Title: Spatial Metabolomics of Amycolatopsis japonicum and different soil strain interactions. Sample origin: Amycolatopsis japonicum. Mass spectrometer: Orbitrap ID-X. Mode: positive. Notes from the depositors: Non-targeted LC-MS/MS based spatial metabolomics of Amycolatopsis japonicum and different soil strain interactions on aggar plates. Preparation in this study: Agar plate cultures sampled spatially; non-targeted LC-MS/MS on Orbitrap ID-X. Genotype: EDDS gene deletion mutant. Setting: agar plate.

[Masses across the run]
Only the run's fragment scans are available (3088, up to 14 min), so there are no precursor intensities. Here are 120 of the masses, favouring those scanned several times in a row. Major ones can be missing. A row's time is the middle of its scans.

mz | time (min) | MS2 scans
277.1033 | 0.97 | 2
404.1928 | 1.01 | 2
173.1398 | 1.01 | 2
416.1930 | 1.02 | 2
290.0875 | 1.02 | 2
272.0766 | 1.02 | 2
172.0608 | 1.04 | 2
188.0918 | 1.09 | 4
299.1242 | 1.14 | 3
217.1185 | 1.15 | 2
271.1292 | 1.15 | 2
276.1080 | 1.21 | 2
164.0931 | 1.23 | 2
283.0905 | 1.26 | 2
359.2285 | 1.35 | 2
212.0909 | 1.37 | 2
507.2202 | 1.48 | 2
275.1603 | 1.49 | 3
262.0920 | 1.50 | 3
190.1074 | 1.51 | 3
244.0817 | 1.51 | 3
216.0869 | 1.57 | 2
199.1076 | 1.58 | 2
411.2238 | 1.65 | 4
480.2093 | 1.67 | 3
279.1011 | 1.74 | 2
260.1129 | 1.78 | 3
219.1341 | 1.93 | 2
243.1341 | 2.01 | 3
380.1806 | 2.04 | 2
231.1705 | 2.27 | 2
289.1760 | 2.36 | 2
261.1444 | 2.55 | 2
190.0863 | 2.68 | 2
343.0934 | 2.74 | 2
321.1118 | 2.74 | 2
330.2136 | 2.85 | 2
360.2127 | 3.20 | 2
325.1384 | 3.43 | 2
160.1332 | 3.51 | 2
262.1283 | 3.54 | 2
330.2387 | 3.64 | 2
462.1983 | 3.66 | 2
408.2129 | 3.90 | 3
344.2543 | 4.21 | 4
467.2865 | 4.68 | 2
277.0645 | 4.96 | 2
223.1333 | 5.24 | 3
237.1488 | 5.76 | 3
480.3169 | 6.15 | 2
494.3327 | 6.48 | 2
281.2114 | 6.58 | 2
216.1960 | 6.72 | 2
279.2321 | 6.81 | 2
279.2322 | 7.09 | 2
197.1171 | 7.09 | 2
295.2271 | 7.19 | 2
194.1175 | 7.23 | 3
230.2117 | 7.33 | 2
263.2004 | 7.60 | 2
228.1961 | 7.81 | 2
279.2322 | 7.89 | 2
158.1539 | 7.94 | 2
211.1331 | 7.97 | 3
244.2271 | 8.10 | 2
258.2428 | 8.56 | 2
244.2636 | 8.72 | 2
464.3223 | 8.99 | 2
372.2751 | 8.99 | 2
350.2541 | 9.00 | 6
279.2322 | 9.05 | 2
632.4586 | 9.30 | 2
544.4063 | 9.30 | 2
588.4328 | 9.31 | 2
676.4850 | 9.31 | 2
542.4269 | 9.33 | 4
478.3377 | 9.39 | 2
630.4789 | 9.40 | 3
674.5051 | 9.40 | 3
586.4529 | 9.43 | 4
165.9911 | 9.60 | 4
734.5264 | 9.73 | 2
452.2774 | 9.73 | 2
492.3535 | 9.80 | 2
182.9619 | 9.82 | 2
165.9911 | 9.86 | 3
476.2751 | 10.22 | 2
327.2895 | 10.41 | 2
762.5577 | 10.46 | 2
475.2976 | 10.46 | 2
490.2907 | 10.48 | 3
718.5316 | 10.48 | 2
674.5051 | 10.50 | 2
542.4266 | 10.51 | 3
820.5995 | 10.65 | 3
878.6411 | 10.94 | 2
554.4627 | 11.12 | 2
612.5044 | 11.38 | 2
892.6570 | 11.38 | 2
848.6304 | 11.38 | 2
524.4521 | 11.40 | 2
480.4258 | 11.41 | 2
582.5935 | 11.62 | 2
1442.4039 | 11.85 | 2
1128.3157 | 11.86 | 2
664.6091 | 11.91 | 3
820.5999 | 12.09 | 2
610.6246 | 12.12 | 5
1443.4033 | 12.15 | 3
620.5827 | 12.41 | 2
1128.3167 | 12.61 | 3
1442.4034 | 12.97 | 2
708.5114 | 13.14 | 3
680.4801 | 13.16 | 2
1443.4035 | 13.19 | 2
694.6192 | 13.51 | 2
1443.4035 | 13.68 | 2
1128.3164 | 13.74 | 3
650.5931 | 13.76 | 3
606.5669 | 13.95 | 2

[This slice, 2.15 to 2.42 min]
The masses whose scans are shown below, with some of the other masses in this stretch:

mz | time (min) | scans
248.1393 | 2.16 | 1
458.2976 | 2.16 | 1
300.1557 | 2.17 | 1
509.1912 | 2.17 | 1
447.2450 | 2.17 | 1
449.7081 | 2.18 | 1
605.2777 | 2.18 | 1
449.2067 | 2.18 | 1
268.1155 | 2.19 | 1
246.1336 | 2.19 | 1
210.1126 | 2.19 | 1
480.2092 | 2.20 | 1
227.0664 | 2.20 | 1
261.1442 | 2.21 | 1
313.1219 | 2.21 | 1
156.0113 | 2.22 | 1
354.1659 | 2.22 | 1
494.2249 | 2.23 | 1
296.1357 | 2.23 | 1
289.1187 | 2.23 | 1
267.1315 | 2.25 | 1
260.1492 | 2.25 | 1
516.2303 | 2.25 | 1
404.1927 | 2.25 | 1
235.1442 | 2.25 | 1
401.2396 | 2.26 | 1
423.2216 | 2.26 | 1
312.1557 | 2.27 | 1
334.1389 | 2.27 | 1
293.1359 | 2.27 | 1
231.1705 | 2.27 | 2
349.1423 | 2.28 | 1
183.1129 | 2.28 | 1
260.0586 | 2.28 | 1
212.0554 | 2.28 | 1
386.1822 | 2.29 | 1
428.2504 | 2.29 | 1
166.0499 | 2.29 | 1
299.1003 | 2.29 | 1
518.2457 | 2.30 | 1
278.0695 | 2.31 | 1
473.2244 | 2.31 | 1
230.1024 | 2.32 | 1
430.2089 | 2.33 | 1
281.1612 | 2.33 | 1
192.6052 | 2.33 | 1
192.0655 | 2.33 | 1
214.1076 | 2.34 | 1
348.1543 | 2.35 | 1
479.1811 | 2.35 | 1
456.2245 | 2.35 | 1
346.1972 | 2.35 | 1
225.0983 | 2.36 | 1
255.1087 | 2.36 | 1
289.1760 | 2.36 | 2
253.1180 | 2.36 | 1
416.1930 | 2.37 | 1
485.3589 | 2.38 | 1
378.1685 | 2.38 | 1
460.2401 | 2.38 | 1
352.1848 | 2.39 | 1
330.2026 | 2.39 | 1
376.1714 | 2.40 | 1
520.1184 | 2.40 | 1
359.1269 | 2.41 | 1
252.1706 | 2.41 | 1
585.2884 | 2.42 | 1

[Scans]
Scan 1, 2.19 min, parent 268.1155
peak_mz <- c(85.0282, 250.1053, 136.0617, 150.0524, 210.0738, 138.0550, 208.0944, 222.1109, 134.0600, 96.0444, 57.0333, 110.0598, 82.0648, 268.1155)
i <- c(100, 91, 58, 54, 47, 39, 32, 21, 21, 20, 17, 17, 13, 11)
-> C11H19NNaO5+; most likely C11H19NO5 as [M+Na]+. No structure assigned. Likely class: Carboxylic acids and derivatives. Another ion of the same compound would help confirm this.
Annotated peaks: 57.0333 C3H5O+; 82.0648 C5H8N+; 85.0282 C4H5O2+; 96.0444 C5H6NO+; 110.0598 C6H8NO+; 134.0600 C8H8NO+; 138.0550 C7H8NO2+; 150.0524 C6H9NNaO2+; 208.0944 C9H15NNaO3+ (C2H4O2 lost); 210.0738 C8H13NNaO4+ (C3H6O lost); 250.1053 C11H17NNaO4+ (H2O lost); 268.1155 C11H19NNaO5+ precursor

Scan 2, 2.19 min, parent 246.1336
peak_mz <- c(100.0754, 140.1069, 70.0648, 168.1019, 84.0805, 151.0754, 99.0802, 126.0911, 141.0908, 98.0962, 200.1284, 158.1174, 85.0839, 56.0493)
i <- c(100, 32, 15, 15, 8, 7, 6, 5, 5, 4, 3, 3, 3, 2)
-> Comes out with scan 1, and the two masses fit one molecule, C11H19NO5, as [M+Na]+ there and [M+H]+ here. The ion is then C11H20NO5+.
Annotated peaks: 70.0648 C4H8N+; 84.0805 C5H10N+; 98.0962 C6H12N+; 99.0802 C6H11O+; 100.0754 C5H10NO+; 126.0911 C7H12NO+; 140.1069 C8H14NO+; 141.0908 C8H13O2+; 151.0754 C9H11O2+; 168.1019 C9H14NO2+ (C2H6O3 lost)

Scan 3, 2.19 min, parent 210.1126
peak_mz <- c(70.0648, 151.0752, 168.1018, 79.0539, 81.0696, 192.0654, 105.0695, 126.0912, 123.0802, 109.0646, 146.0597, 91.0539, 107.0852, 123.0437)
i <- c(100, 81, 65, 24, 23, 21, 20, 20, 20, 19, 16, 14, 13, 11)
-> Ion formula C11H16NO3+; adduct and structure open.
Annotated peaks: 70.0648 C4H8N+; 79.0539 C6H7+; 81.0696 C6H9+; 91.0539 C7H7+; 105.0695 C8H9+; 107.0852 C8H11+; 109.0646 C7H9O+; 123.0437 C7H7O2+ (C4H9NO lost); 123.0802 C8H11O+ (C3H5NO2 lost); 126.0912 C7H12NO+ (C4H4O2 lost); 146.0597 C9H8NO+; 151.0752 C9H11O2+ (C2H5NO lost); 168.1018 C9H14NO2+ (C2H2O lost)

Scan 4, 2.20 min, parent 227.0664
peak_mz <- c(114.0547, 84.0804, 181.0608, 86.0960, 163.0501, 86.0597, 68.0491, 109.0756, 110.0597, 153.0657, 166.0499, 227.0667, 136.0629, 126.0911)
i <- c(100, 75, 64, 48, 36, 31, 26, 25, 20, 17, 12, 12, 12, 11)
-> C9H11N2O5+; most likely C9H10N2O5 as [M+H]+. No structure assigned.
Annotated peaks: 68.0491 C4H6N+; 86.0597 C4H8NO+; 109.0756 C6H9N2+; 110.0597 C6H8NO+; 114.0547 C5H8NO2+; 136.0629 C7H8N2O+•; 153.0657 C7H9N2O2+ (C2H2O3 lost); 163.0501 C8H7N2O2+ (CH2O2 + H2O lost); 166.0499 C8H8NO3+ (CH3NO2 lost); 181.0608 C8H9N2O3+ (CH2O2 lost); 227.0667 C9H11N2O5+ precursor

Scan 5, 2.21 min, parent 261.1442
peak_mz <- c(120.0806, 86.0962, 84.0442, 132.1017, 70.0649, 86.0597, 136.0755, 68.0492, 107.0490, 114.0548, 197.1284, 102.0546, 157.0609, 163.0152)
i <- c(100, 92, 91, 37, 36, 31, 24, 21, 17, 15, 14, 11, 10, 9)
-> C11H21N2O5+; most likely C11H20N2O5 as [M+H]+. No structure assigned. Likely class: Carboxylic acids and derivatives.
Annotated peaks: 68.0492 C4H6N+; 70.0649 C4H8N+; 84.0442 C4H6NO+; 86.0597 C4H8NO+; 86.0962 C5H12N+; 102.0546 C4H8NO2+; 107.0490 C7H7O+; 114.0548 C5H8NO2+; 120.0806 C8H10N+; 132.1017 C6H14NO2+; 136.0755 C8H10NO+; 157.0609 C6H9N2O3+; 197.1284 C10H17N2O2+ (CH2O2 + H2O lost)
Chance of each structure for C11H20N2O5 [M+H]+: Glu-Leu, CC(C)CC(NC(=O)C(N)CCC(=O)O)C(=O)O (0.28); glutamylisoleucine, CCC(C)C(NC(=O)C(N)CCC(=O)O)C(=O)O (0.06); other (0.66)

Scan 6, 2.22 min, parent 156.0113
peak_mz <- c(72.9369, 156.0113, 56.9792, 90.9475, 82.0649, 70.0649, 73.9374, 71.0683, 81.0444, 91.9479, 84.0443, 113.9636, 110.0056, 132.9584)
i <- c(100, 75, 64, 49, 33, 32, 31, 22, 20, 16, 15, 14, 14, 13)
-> Ion formula C6H6NO2S+; adduct and structure open. Another ion of the same compound would help confirm this. Some main peaks are unassigned, so the spectrum may be mixed.

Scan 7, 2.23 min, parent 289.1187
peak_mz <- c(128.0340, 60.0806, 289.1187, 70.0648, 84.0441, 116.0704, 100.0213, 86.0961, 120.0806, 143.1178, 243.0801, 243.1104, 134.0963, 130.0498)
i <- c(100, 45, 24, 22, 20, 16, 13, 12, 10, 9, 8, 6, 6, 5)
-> Tentative composition C15H17N2O4+.
Annotated peaks: 60.0806 C3H10N+; 70.0648 C4H8N+; 84.0441 C4H6NO+; 86.0961 C5H12N+; 116.0704 C5H10NO2+; 120.0806 C8H10N+; 128.0340 C5H6NO3+; 130.0498 C5H8NO3+; 134.0963 C9H12N+; 289.1187 C15H17N2O4+ precursor

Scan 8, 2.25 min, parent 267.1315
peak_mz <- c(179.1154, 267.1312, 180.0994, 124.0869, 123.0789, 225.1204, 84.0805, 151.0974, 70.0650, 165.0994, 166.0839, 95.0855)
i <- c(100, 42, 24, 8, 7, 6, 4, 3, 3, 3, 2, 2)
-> C11H20N2NaO4+; most likely C11H20N2O4 as [M+Na]+. No structure assigned. Likely class: Carboxylic acids and derivatives.
Annotated peaks: 179.1154 C8H16N2NaO+ (C3H4O3 lost); 180.0994 C8H15NNaO2+ (C3H5NO2 lost); 225.1204 C9H18N2NaO3+ (C2H2O lost); 267.1312 C11H20N2NaO4+ precursor
Chance of each structure for C11H20N2O4 [M+Na]+: CC(=O)NCCCCCC(NC(C)=O)C(=O)O (in silico) (0.08); CC(=O)NC(CCCCN(C)C(C)=O)C(=O)O (in silico) (0.07); other (0.85)

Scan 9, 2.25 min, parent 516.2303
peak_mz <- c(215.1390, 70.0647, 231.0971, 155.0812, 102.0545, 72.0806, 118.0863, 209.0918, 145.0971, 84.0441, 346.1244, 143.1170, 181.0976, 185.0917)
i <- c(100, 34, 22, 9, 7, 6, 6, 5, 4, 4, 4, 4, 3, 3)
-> C21H34N5O10+; most likely C21H33N5O10 as [M+H]+. No structure assigned.
Annotated peaks: 70.0647 C4H8N+; 72.0806 C4H10N+; 102.0545 C4H8NO2+; 118.0863 C5H12NO2+; 145.0971 C6H13N2O2+; 155.0812 C7H11N2O2+; 209.0918 C10H13N2O3+; 215.1390 C10H19N2O3+; 231.0971 C9H15N2O5+

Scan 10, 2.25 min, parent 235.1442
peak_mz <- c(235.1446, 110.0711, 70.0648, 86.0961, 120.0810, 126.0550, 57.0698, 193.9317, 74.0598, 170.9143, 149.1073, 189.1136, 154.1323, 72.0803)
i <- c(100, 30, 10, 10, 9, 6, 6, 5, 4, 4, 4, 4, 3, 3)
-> By mass alone: 149.1073 C9H13N2+, 126.0550 C6H8NO2+, 120.0810 C8H10N+, 86.0961 C5H12N+, 74.0598 C3H8NO+, 72.0803 C4H10N+, 70.0648 C4H8N+, 57.0698 C4H9+. No formula scored well. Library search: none.

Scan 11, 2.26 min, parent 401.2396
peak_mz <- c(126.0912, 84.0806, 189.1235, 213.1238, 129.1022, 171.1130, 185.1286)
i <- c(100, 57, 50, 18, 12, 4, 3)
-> C18H33N4O6+; most likely C18H32N4O6 as [M+H]+. No structure assigned. Likely class: Carboxylic acids and derivatives.
Annotated peaks: 84.0806 C5H10N+; 126.0912 C7H12NO+; 129.1022 C6H13N2O+; 189.1235 C8H17N2O3+; 213.1238 C10H17N2O3+
Chance of each structure for C18H32N4O6 [M+H]+: CC(=O)NCCCCC(NC(=O)C(CCCCNC(C)=O)NC(C)=O)C(=O)O (0.43); other (0.57)

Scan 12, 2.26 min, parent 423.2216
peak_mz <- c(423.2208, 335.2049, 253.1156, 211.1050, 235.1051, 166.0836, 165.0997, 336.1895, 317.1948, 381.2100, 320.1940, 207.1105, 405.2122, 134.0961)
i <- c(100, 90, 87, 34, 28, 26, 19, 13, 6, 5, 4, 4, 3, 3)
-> Appears at about the same time as scan 11, and together they fit one molecule, C18H32N4O6, as [M+H]+ there and [M+Na]+ here. So this ion is probably C18H32N4NaO6+.
Annotated peaks: 165.0997 C7H14N2NaO+; 166.0836 C7H13NNaO2+; 211.1050 C8H16N2NaO3+; 235.1051 C10H16N2NaO3+; 253.1156 C10H18N2NaO4+; 320.1940 C15H27N3NaO3+; 335.2049 C15H28N4NaO3+ (C3H4O3 lost); 336.1895 C15H27N3NaO4+ (C3H5NO2 lost); 381.2100 C16H30N4NaO5+ (C2H2O lost); 423.2208 C18H32N4NaO6+ precursor
Chance of each structure for C18H32N4O6 [M+Na]+: CC(=O)NCCCCC(NC(=O)C(CCCCNC(C)=O)NC(C)=O)C(=O)O (0.45); other (0.55)

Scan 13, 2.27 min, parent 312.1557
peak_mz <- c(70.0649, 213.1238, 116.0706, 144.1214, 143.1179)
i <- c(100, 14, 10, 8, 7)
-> C14H22N3O5+; most likely C14H21N3O5 as [M+H]+. No structure assigned. Likely class: Polypeptides.
Annotated peaks: 70.0649 C4H8N+; 116.0706 C5H10NO2+; 143.1179 C7H15N2O+; 213.1238 C10H17N2O3+ (C4H5NO2 lost)
Chance of each structure for C14H21N3O5 [M+H]+: CC(=O)NCC(=O)N1CCCC1C(=O)N1CCCC1C(=O)O (in silico) (0.20); other (0.80)

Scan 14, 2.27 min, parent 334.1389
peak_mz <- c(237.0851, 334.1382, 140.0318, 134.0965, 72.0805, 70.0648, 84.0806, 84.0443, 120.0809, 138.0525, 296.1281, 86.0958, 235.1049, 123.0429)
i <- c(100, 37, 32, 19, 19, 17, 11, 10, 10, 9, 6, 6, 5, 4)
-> Appears at about the same time as scan 13, and the two masses fit one molecule, C14H21N3O5, as [M+H]+ there and [M+Na]+ here. That would make the ion C14H21N3NaO5+.
Annotated peaks: 70.0648 C4H8N+; 72.0805 C4H10N+; 84.0443 C4H6NO+; 84.0806 C5H10N+; 86.0958 C5H12N+; 120.0809 C8H10N+; 134.0965 C9H12N+; 138.0525 C5H9NNaO2+; 140.0318 C4H7NNaO3+; 235.1049 C10H16N2NaO3+ (C4H5NO2 lost); 237.0851 C9H14N2NaO4+ (C5H7NO lost); 334.1382 C14H21N3NaO5+ precursor
Chance of each structure for C14H21N3O5 [M+Na]+: CC(=O)NCC(=O)N1CCCC1C(=O)N1CCCC1C(=O)O (in silico) (0.15); CC(NC=O)C(=O)N1CCCC1C(=O)N1CCCC1C(=O)O (in silico) (0.04); other (0.81)

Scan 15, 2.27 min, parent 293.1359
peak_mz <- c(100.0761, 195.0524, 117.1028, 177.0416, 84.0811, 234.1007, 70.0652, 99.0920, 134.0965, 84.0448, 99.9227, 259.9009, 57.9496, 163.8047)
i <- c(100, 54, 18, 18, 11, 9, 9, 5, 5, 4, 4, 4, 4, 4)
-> Precursor loses C6H8O6 to 117.1028. By mass alone: 134.0965 C9H12N+, 100.0761 C5H10NO+, 99.0920 C5H11N2+, 84.0811 C5H10N+, 70.0652 C4H8N+. No formula scored well. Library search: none.

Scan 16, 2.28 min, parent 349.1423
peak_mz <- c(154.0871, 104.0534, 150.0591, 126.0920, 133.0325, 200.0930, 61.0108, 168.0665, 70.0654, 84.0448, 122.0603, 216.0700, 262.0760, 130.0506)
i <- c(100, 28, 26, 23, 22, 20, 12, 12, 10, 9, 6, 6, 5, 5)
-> By mass alone: 122.0603 C7H8NO+, 84.0448 C4H6NO+, 70.0654 C4H8N+. No formula scored well. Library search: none.

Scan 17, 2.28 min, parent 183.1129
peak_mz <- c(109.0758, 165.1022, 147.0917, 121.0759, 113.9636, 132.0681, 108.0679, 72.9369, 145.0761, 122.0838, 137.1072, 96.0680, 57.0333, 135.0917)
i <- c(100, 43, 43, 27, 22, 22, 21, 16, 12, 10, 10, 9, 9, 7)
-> C9H15N2O2+; most likely C9H14N2O2 as [M+H]+. No structure assigned.
Annotated peaks: 57.0333 C3H5O+; 108.0679 C6H8N2+•; 109.0758 C6H9N2+ (C3H6O2 lost); 121.0759 C7H9N2+ (C2H6O2 lost); 122.0838 C7H10N2+•; 132.0681 C8H8N2+•; 135.0917 C8H11N2+ (CH4O2 lost); 137.1072 C8H13N2+ (CH2O2 lost); 147.0917 C9H11N2+ (2 H2O lost); 165.1022 C9H13N2O+ (H2O lost)

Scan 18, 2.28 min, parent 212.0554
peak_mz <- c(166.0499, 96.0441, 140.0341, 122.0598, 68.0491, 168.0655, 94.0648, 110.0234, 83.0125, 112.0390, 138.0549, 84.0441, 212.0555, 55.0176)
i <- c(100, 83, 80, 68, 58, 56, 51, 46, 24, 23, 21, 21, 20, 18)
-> Ion formula C9H10NO5+; adduct and structure open.
Annotated peaks: 55.0176 C3H3O+; 68.0491 C4H6N+; 83.0125 C4H3O2+; 84.0441 C4H6NO+; 94.0648 C6H8N+; 96.0441 C5H6NO+; 110.0234 C5H4NO2+; 112.0390 C5H6NO2+; 122.0598 C7H8NO+ (C2H2O4 lost); 138.0549 C7H8NO2+ (C2H2O3 lost); 140.0341 C6H6NO3+ (C3H4O2 lost); 166.0499 C8H8NO3+ (CH2O2 lost); 168.0655 C8H10NO3+ (CO2 lost); 212.0555 C9H10NO5+ precursor

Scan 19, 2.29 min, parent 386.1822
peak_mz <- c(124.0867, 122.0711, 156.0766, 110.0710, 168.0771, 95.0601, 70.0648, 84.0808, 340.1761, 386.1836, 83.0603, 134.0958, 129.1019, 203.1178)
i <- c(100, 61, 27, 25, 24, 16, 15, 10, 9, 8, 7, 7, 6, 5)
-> Tentative composition C19H24N5O4+.
Annotated peaks: 70.0648 C4H8N+; 83.0603 C4H7N2+; 84.0808 C5H10N+; 95.0601 C5H7N2+; 110.0710 C5H8N3+; 122.0711 C6H8N3+; 124.0867 C6H10N3+; 129.1019 C6H13N2O+; 134.0958 C9H12N+; 156.0766 C6H10N3O2+; 168.0771 C7H10N3O2+; 203.1178 C12H15N2O+; 340.1761 C18H22N5O2+ (CH2O2 lost); 386.1836 C19H24N5O4+ precursor

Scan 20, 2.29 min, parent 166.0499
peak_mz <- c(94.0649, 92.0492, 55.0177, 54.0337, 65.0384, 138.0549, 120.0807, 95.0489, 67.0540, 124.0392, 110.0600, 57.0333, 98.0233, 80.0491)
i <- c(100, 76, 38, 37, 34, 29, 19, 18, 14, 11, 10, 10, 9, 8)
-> Ion formula C8H8NO3+; adduct and structure open.
Annotated peaks: 54.0337 C3H4N+; 55.0177 C3H3O+; 57.0333 C3H5O+; 65.0384 C5H5+; 67.0540 C5H7+ (C3HNO3 lost); 80.0491 C5H6N+ (C3H2O3 lost); 92.0492 C6H6N+ (C2H2O3 lost); 94.0649 C6H8N+ (C2O3 lost); 95.0489 C6H7O+ (C2HNO2 lost); 98.0233 C4H4NO2+ (C4H4O lost); 110.0600 C6H8NO+ (C2O2 lost); 124.0392 C6H6NO2+ (C2H2O lost); 138.0549 C7H8NO2+ (CO lost)

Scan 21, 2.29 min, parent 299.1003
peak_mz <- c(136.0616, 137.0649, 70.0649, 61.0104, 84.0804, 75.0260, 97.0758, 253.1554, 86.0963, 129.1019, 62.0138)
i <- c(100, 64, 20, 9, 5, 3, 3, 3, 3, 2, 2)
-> Likely 5'-methylthioadenosine, CSCC1OC(n2cnc3c(N)ncnc32)C(O)C1O (C11H15N5O3S, [M+H]+). What was isolated is the M+1 isotope of that ion.

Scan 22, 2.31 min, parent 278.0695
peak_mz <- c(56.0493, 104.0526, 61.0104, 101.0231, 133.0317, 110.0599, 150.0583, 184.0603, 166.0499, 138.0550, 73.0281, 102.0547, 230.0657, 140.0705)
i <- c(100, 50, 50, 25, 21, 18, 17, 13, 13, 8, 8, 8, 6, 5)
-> C10H16NO6S+; most likely C10H15NO6S as [M+H]+. No structure assigned. Likely class: Carboxylic acids and derivatives.
Annotated peaks: 56.0493 C3H6N+; 61.0104 C2H5S+; 73.0281 C3H5O2+; 101.0231 C4H5O3+; 102.0547 C4H8NO2+; 104.0526 C4H10NS+; 110.0599 C6H8NO+; 133.0317 C5H9O2S+; 138.0550 C7H8NO2+; 140.0705 C7H10NO2+; 150.0583 C5H12NO2S+; 166.0499 C8H8NO3+; 184.0603 C8H10NO4+ (C2H6O2S lost); 230.0657 C9H12NO6+ (CH4S lost)
Chance of each structure for C10H15NO6S [M+H]+: CSCCC(NC(=O)CCC(=O)C(=O)O)C(=O)O (in silico) (0.11); CSCCC(NC(=O)C(=O)CCC(=O)O)C(=O)O (in silico) (0.05); other (0.84)

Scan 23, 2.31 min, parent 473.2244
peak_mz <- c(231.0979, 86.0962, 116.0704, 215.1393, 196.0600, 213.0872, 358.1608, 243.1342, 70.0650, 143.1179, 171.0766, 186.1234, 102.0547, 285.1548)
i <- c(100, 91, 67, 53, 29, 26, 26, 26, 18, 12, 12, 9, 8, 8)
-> C20H33N4O9+; most likely C20H32N4O9 as [M+H]+. No structure assigned. Likely class: Polypeptides.
Annotated peaks: 70.0650 C4H8N+; 86.0962 C5H12N+; 102.0547 C4H8NO2+; 116.0704 C5H10NO2+; 143.1179 C7H15N2O+; 171.0766 C7H11N2O3+; 186.1234 C8H16N3O2+; 196.0600 C9H10NO4+; 213.0872 C9H13N2O4+; 215.1393 C10H19N2O3+; 231.0979 C9H15N2O5+; 243.1342 C11H19N2O4+; 358.1608 C15H24N3O7+
Chance of each structure for C20H32N4O9 [M+H]+: CC(C)CC(N)C(=O)NC(CCC(=O)O)C(=O)NC(CC(=O)O)C(=O)N1CCCC1C(=O)O (in silico) (0.09); CCC(C)C(N)C(=O)NC(CCC(=O)O)C(=O)NC(CC(=O)O)C(=O)N1CCCC1C(=O)O (in silico) (0.07); other (0.84)

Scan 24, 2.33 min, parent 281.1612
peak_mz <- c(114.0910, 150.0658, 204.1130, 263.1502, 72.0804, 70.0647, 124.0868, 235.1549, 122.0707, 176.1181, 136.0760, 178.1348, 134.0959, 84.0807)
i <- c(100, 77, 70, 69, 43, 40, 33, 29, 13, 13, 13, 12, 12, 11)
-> C13H21N4O3+; most likely C13H20N4O3 as [M+H]+. No structure assigned.
Annotated peaks: 70.0647 C4H8N+; 72.0804 C4H10N+; 84.0807 C5H10N+; 114.0910 C6H12NO+; 122.0707 C6H8N3+; 124.0868 C6H10N3+; 134.0959 C9H12N+; 136.0760 C8H10NO+; 150.0658 C7H8N3O+; 176.1181 C10H14N3+; 204.1130 C11H14N3O+ (C2H7NO2 lost); 235.1549 C12H19N4O+ (CH2O2 lost); 263.1502 C13H19N4O2+ (H2O lost)

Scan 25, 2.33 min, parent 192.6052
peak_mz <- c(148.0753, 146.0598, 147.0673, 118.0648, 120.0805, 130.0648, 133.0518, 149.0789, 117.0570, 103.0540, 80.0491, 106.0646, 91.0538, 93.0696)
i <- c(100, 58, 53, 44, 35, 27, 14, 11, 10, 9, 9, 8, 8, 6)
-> No formula scored well. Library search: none.

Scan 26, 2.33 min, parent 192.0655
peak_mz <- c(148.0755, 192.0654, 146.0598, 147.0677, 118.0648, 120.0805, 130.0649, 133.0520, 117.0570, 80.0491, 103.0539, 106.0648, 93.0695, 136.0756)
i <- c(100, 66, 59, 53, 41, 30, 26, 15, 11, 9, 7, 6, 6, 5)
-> C10H10NO3+; most likely C10H9NO3 as [M+H]+. No structure assigned.
Annotated peaks: 80.0491 C5H6N+; 93.0695 C7H9+ (C3HNO3 lost); 103.0539 C8H7+ (C2H3NO3 lost); 106.0648 C7H8N+ (C3H2O3 lost); 117.0570 C8H7N+•; 118.0648 C8H8N+ (C2H2O3 lost); 120.0805 C8H10N+ (C2O3 lost); 130.0649 C9H8N+ (CH2O3 lost); 133.0520 C8H7NO+•; 136.0756 C8H10NO+ (C2O2 lost); 146.0598 C9H8NO+ (CH2O2 lost); 147.0677 C9H9NO+•; 148.0755 C9H10NO+ (CO2 lost); 192.0654 C10H10NO3+ precursor

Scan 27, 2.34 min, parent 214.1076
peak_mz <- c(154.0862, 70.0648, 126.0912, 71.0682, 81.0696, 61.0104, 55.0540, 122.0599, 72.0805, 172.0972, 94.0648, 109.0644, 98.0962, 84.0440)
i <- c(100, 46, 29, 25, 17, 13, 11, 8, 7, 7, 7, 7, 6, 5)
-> C10H16NO4+; most likely C10H15NO4 as [M+H]+. No structure assigned.
Annotated peaks: 55.0540 C4H7+; 70.0648 C4H8N+; 72.0805 C4H10N+; 81.0696 C6H9+; 84.0440 C4H6NO+; 94.0648 C6H8N+; 98.0962 C6H12N+; 109.0644 C7H9O+; 122.0599 C7H8NO+ (C3H8O3 lost); 126.0912 C7H12NO+ (C3H4O3 lost); 154.0862 C8H12NO2+ (C2H4O2 lost); 172.0972 C8H14NO3+ (C2H2O lost)

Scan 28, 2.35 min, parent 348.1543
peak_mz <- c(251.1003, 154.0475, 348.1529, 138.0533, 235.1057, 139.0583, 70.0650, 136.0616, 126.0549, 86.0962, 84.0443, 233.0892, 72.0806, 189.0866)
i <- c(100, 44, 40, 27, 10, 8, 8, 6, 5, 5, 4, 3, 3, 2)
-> C15H23N3NaO5+; most likely C15H23N3O5 as [M+Na]+. No structure assigned.
Annotated peaks: 70.0650 C4H8N+; 86.0962 C5H12N+; 126.0549 C6H8NO2+; 154.0475 C5H9NNaO3+; 235.1057 C10H16N2NaO3+; 251.1003 C10H16N2NaO4+ (C5H7NO lost); 348.1529 C15H23N3NaO5+ precursor
Chance of each structure for C15H23N3O5 [M+Na]+: O=C(O)C1CCCN1C(=O)C1CCCN1C(=O)C1CC(O)CN1 (0.17); CC(=O)NC(C)C(=O)N1CCCC1C(=O)N1CCCC1C(=O)O (in silico) (0.05); other (0.78)

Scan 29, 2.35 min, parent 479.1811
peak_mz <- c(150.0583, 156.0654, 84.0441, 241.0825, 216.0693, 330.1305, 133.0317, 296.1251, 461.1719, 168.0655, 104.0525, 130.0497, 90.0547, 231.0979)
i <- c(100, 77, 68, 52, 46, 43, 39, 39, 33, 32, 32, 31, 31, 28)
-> C18H31N4O9S+; most likely C18H30N4O9S as [M+H]+. No structure assigned. Likely class: Carboxylic acids and derivatives.
Annotated peaks: 84.0441 C4H6NO+; 90.0547 C3H8NO2+; 104.0525 C4H10NS+; 130.0497 C5H8NO3+; 133.0317 C5H9O2S+; 150.0583 C5H12NO2S+; 156.0654 C7H10NO3+; 168.0655 C8H10NO3+; 216.0693 C9H14NO3S+; 231.0979 C9H15N2O5+; 241.0825 C10H13N2O5+; 296.1251 C15H20O6+•
Chance of each structure for C18H30N4O9S [M+H]+: CSCCC(NC(=O)CCC(NC(=O)C(N)CCC(=O)NC(C)C(=O)O)C(=O)O)C(=O)O (in silico) (0.08); CSCCC(NC(=O)CCC(N)C(=O)NC(CCC(=O)NC(C)C(=O)O)C(=O)O)C(=O)O (in silico) (0.05); other (0.87)

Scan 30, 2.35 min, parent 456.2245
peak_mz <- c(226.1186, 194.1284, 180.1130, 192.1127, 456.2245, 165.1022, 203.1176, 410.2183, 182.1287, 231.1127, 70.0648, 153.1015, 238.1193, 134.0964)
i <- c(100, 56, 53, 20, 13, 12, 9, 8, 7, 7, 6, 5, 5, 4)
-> Ion formula C23H30N5O5+; adduct and structure open.
Annotated peaks: 70.0648 C4H8N+; 153.1015 C8H13N2O+; 165.1022 C9H13N2O+; 180.1130 C9H14N3O+; 182.1287 C9H16N3O+; 192.1127 C10H14N3O+; 194.1284 C10H16N3O+; 203.1176 C12H15N2O+; 226.1186 C10H16N3O3+; 231.1127 C13H15N2O2+; 410.2183 C22H28N5O3+ (CH2O2 lost); 456.2245 C23H30N5O5+ precursor

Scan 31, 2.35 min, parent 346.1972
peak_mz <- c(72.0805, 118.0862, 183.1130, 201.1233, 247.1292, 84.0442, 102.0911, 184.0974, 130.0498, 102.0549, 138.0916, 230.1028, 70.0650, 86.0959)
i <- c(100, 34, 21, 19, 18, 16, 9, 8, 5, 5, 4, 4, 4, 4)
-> C15H28N3O6+; most likely C15H27N3O6 as [M+H]+. No structure assigned. Likely class: Polypeptides.
Annotated peaks: 72.0805 C4H10N+; 84.0442 C4H6NO+; 102.0549 C4H8NO2+; 102.0911 C5H12NO+; 118.0862 C5H12NO2+; 130.0498 C5H8NO3+; 138.0916 C8H12NO+; 183.1130 C9H15N2O2+; 184.0974 C9H14NO3+; 201.1233 C9H17N2O3+; 230.1028 C10H16NO5+; 247.1292 C10H19N2O5+ (C5H9NO lost)
Chance of each structure for C15H27N3O6 [M+H]+: Glu-Val-Val, CC(C)C(NC(=O)C(NC(=O)C(N)CCC(=O)O)C(C)C)C(=O)O (0.49); Val-Glu-Val, CC(C)C(N)C(=O)NC(CCC(=O)O)C(=O)NC(C(=O)O)C(C)C (0.06); other (0.45)

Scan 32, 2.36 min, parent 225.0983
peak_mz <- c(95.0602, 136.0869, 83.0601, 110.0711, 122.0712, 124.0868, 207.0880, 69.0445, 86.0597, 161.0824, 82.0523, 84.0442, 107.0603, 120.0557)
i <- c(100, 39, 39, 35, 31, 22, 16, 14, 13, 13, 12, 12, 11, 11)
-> C9H13N4O3+; most likely C9H12N4O3 as [M+H]+. No structure assigned. Likely class: Carboxylic acids and derivatives.
Annotated peaks: 69.0445 C3H5N2+; 83.0601 C4H7N2+; 84.0442 C4H6NO+; 86.0597 C4H8NO+; 95.0602 C5H7N2+; 107.0603 C6H7N2+; 110.0711 C5H8N3+; 120.0557 C6H6N3+; 122.0712 C6H8N3+; 124.0868 C6H10N3+; 136.0869 C7H10N3+ (C2H3NO3 lost); 161.0824 C8H9N4+ (CH2O2 + H2O lost); 207.0880 C9H11N4O2+ (H2O lost)

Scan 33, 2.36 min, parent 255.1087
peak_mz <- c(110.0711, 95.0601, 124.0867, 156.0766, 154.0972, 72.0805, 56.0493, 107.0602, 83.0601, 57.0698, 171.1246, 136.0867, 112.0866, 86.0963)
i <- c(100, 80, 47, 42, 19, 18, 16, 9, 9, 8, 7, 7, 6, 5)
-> C10H15N4O4+; most likely C10H14N4O4 as [M+H]+. No structure assigned. Likely class: Carboxylic acids and derivatives.
Annotated peaks: 56.0493 C3H6N+; 57.0698 C4H9+; 72.0805 C4H10N+; 83.0601 C4H7N2+; 86.0963 C5H12N+; 95.0601 C5H7N2+; 107.0602 C6H7N2+; 110.0711 C5H8N3+; 112.0866 C5H10N3+; 124.0867 C6H10N3+; 136.0867 C7H10N3+; 154.0972 C7H12N3O+; 156.0766 C6H10N3O2+ (C4H5NO2 lost); 171.1246 C7H15N4O+ (C3O3 lost)

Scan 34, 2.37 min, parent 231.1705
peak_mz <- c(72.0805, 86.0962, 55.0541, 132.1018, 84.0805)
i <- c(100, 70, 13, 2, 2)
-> ValylIsoleucine, C11H22N2O3, [M+H]+, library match (level 2). SMILES CCC(C)C(NC(=O)C(N)C(C)C)C(=O)O Isomers are not excluded. Class: Organic acids and derivatives > Carboxylic acids and derivatives.
Annotated peaks: 55.0541 C4H7+; 72.0805 C4H10N+; 84.0805 C5H10N+; 86.0962 C5H12N+; 132.1018 C6H14NO2+ (C5H9NO lost)

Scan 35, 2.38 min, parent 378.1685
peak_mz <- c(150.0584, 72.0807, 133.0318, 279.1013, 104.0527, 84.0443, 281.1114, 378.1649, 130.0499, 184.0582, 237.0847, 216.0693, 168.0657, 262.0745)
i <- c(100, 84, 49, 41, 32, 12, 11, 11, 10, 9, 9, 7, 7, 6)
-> C15H28N3O6S+; most likely C15H27N3O6S as [M+H]+. No structure assigned. Likely class: Carboxylic acids and derivatives.
Annotated peaks: 72.0807 C4H10N+; 84.0443 C4H6NO+; 104.0527 C4H10NS+; 130.0499 C5H8NO3+; 133.0318 C5H9O2S+; 150.0584 C5H12NO2S+; 168.0657 C8H10NO3+; 216.0693 C9H14NO3S+; 262.0745 C10H16NO5S+; 279.1013 C10H19N2O5S+ (C5H9NO lost); 378.1649 C15H28N3O6S+ precursor
Chance of each structure for C15H27N3O6S [M+H]+: CSCCC(NC(=O)CCC(NC(=O)C(N)C(C)C)C(=O)O)C(=O)O (in silico) (0.22); other (0.78)

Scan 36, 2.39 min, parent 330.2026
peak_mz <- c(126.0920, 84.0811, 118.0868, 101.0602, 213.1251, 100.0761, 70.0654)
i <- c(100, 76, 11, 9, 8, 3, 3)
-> C15H28N3O5+; most likely C15H27N3O5 as [M+H]+. No structure assigned. Likely class: Carboxylic acids and derivatives.
Annotated peaks: 84.0811 C5H10N+; 101.0602 C5H9O2+; 118.0868 C5H12NO2+; 126.0920 C7H12NO+
Chance of each structure for C15H27N3O5 [M+H]+: CC(=O)NCCCCC(NC(C)=O)C(=O)NC(C(=O)O)C(C)C (in silico) (0.14); other (0.86)

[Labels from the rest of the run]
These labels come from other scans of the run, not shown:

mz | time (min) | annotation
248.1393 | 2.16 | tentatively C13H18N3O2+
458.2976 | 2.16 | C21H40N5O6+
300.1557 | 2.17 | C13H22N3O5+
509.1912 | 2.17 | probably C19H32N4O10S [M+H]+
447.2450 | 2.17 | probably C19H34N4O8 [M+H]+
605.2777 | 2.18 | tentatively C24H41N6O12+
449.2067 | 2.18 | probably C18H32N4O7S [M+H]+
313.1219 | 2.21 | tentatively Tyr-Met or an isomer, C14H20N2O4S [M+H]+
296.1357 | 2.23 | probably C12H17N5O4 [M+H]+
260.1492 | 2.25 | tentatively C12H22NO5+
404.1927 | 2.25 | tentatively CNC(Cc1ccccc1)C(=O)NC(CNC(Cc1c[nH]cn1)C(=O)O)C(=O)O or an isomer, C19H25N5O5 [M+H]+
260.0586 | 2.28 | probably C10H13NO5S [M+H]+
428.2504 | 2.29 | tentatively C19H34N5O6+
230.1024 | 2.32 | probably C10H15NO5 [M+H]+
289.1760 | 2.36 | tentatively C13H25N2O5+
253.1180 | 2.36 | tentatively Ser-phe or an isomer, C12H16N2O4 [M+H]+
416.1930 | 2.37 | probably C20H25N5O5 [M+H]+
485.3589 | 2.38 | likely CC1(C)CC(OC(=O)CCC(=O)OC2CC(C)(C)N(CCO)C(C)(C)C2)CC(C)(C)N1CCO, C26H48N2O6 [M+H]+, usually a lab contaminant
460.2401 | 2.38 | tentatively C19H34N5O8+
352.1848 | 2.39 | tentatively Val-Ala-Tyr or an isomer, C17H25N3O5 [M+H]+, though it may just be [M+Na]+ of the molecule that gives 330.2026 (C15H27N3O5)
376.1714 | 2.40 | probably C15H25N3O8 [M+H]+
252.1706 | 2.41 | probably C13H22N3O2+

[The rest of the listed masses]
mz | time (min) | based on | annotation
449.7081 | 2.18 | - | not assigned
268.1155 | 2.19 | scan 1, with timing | probably [M+Na]+ of the molecule that gives 246.1336 (C11H19NO5)
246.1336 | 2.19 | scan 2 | probably C11H19NO5 [M+H]+
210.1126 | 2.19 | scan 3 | C11H16NO3+
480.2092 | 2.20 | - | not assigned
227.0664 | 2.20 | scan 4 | probably C9H10N2O5 [M+H]+
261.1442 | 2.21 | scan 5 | probably C11H20N2O5 [M+H]+
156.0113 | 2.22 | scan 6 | probably C6H6NO2S+ (the spectrum may be mixed)
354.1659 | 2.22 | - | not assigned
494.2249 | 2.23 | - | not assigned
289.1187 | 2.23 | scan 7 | tentatively C15H17N2O4+
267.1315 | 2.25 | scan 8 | probably C11H20N2O4 [M+Na]+
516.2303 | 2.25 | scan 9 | probably C21H33N5O10 [M+H]+
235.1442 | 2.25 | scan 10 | not assigned
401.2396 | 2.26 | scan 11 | probably C18H32N4O6 [M+H]+
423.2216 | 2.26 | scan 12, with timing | probably [M+Na]+ of the molecule that gives 401.2396 (C18H32N4O6)
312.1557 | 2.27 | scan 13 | probably C14H21N3O5 [M+H]+
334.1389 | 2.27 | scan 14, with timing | probably [M+Na]+ of the molecule that gives 312.1557 (C14H21N3O5)
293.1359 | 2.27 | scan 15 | not assigned
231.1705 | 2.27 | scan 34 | putatively ValylIsoleucine or an isomer, C11H22N2O3 [M+H]+
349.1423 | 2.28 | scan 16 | not assigned
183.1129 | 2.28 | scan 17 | probably C9H14N2O2 [M+H]+
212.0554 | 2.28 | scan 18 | C9H10NO5+
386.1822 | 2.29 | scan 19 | tentatively C19H24N5O4+
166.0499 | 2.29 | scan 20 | C8H8NO3+
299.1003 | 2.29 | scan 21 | perhaps an isotope peak of C11H16N5O3S+
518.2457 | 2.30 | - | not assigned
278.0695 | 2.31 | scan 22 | probably C10H15NO6S [M+H]+
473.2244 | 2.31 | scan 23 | probably C20H32N4O9 [M+H]+
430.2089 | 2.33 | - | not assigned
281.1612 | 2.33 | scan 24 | probably C13H20N4O3 [M+H]+
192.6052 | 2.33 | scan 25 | not assigned
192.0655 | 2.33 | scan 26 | probably C10H9NO3 [M+H]+
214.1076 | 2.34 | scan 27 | probably C10H15NO4 [M+H]+
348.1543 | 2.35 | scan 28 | probably C15H23N3O5 [M+Na]+
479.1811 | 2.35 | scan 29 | probably C18H30N4O9S [M+H]+
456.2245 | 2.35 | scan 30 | C23H30N5O5+
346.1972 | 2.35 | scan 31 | probably C15H27N3O6 [M+H]+
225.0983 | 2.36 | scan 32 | probably C9H12N4O3 [M+H]+
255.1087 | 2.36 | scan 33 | probably C10H14N4O4 [M+H]+
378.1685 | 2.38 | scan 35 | probably C15H27N3O6S [M+H]+
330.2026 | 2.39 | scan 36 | probably C15H27N3O5 [M+H]+
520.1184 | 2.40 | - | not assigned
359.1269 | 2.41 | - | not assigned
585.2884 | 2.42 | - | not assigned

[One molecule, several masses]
- At 2.19 min, 2 masses probably come from one molecule, C11H19NO5: 246.1336 [M+H]+ and 268.1155 [M+Na]+.
- At 2.26 min, 2 masses probably come from one molecule, C18H32N4O6: 401.2396 [M+H]+ and 423.2216 [M+Na]+.
- At 2.27 min, 2 masses probably come from one molecule, C14H21N3O5: 312.1557 [M+H]+ and 334.1389 [M+Na]+.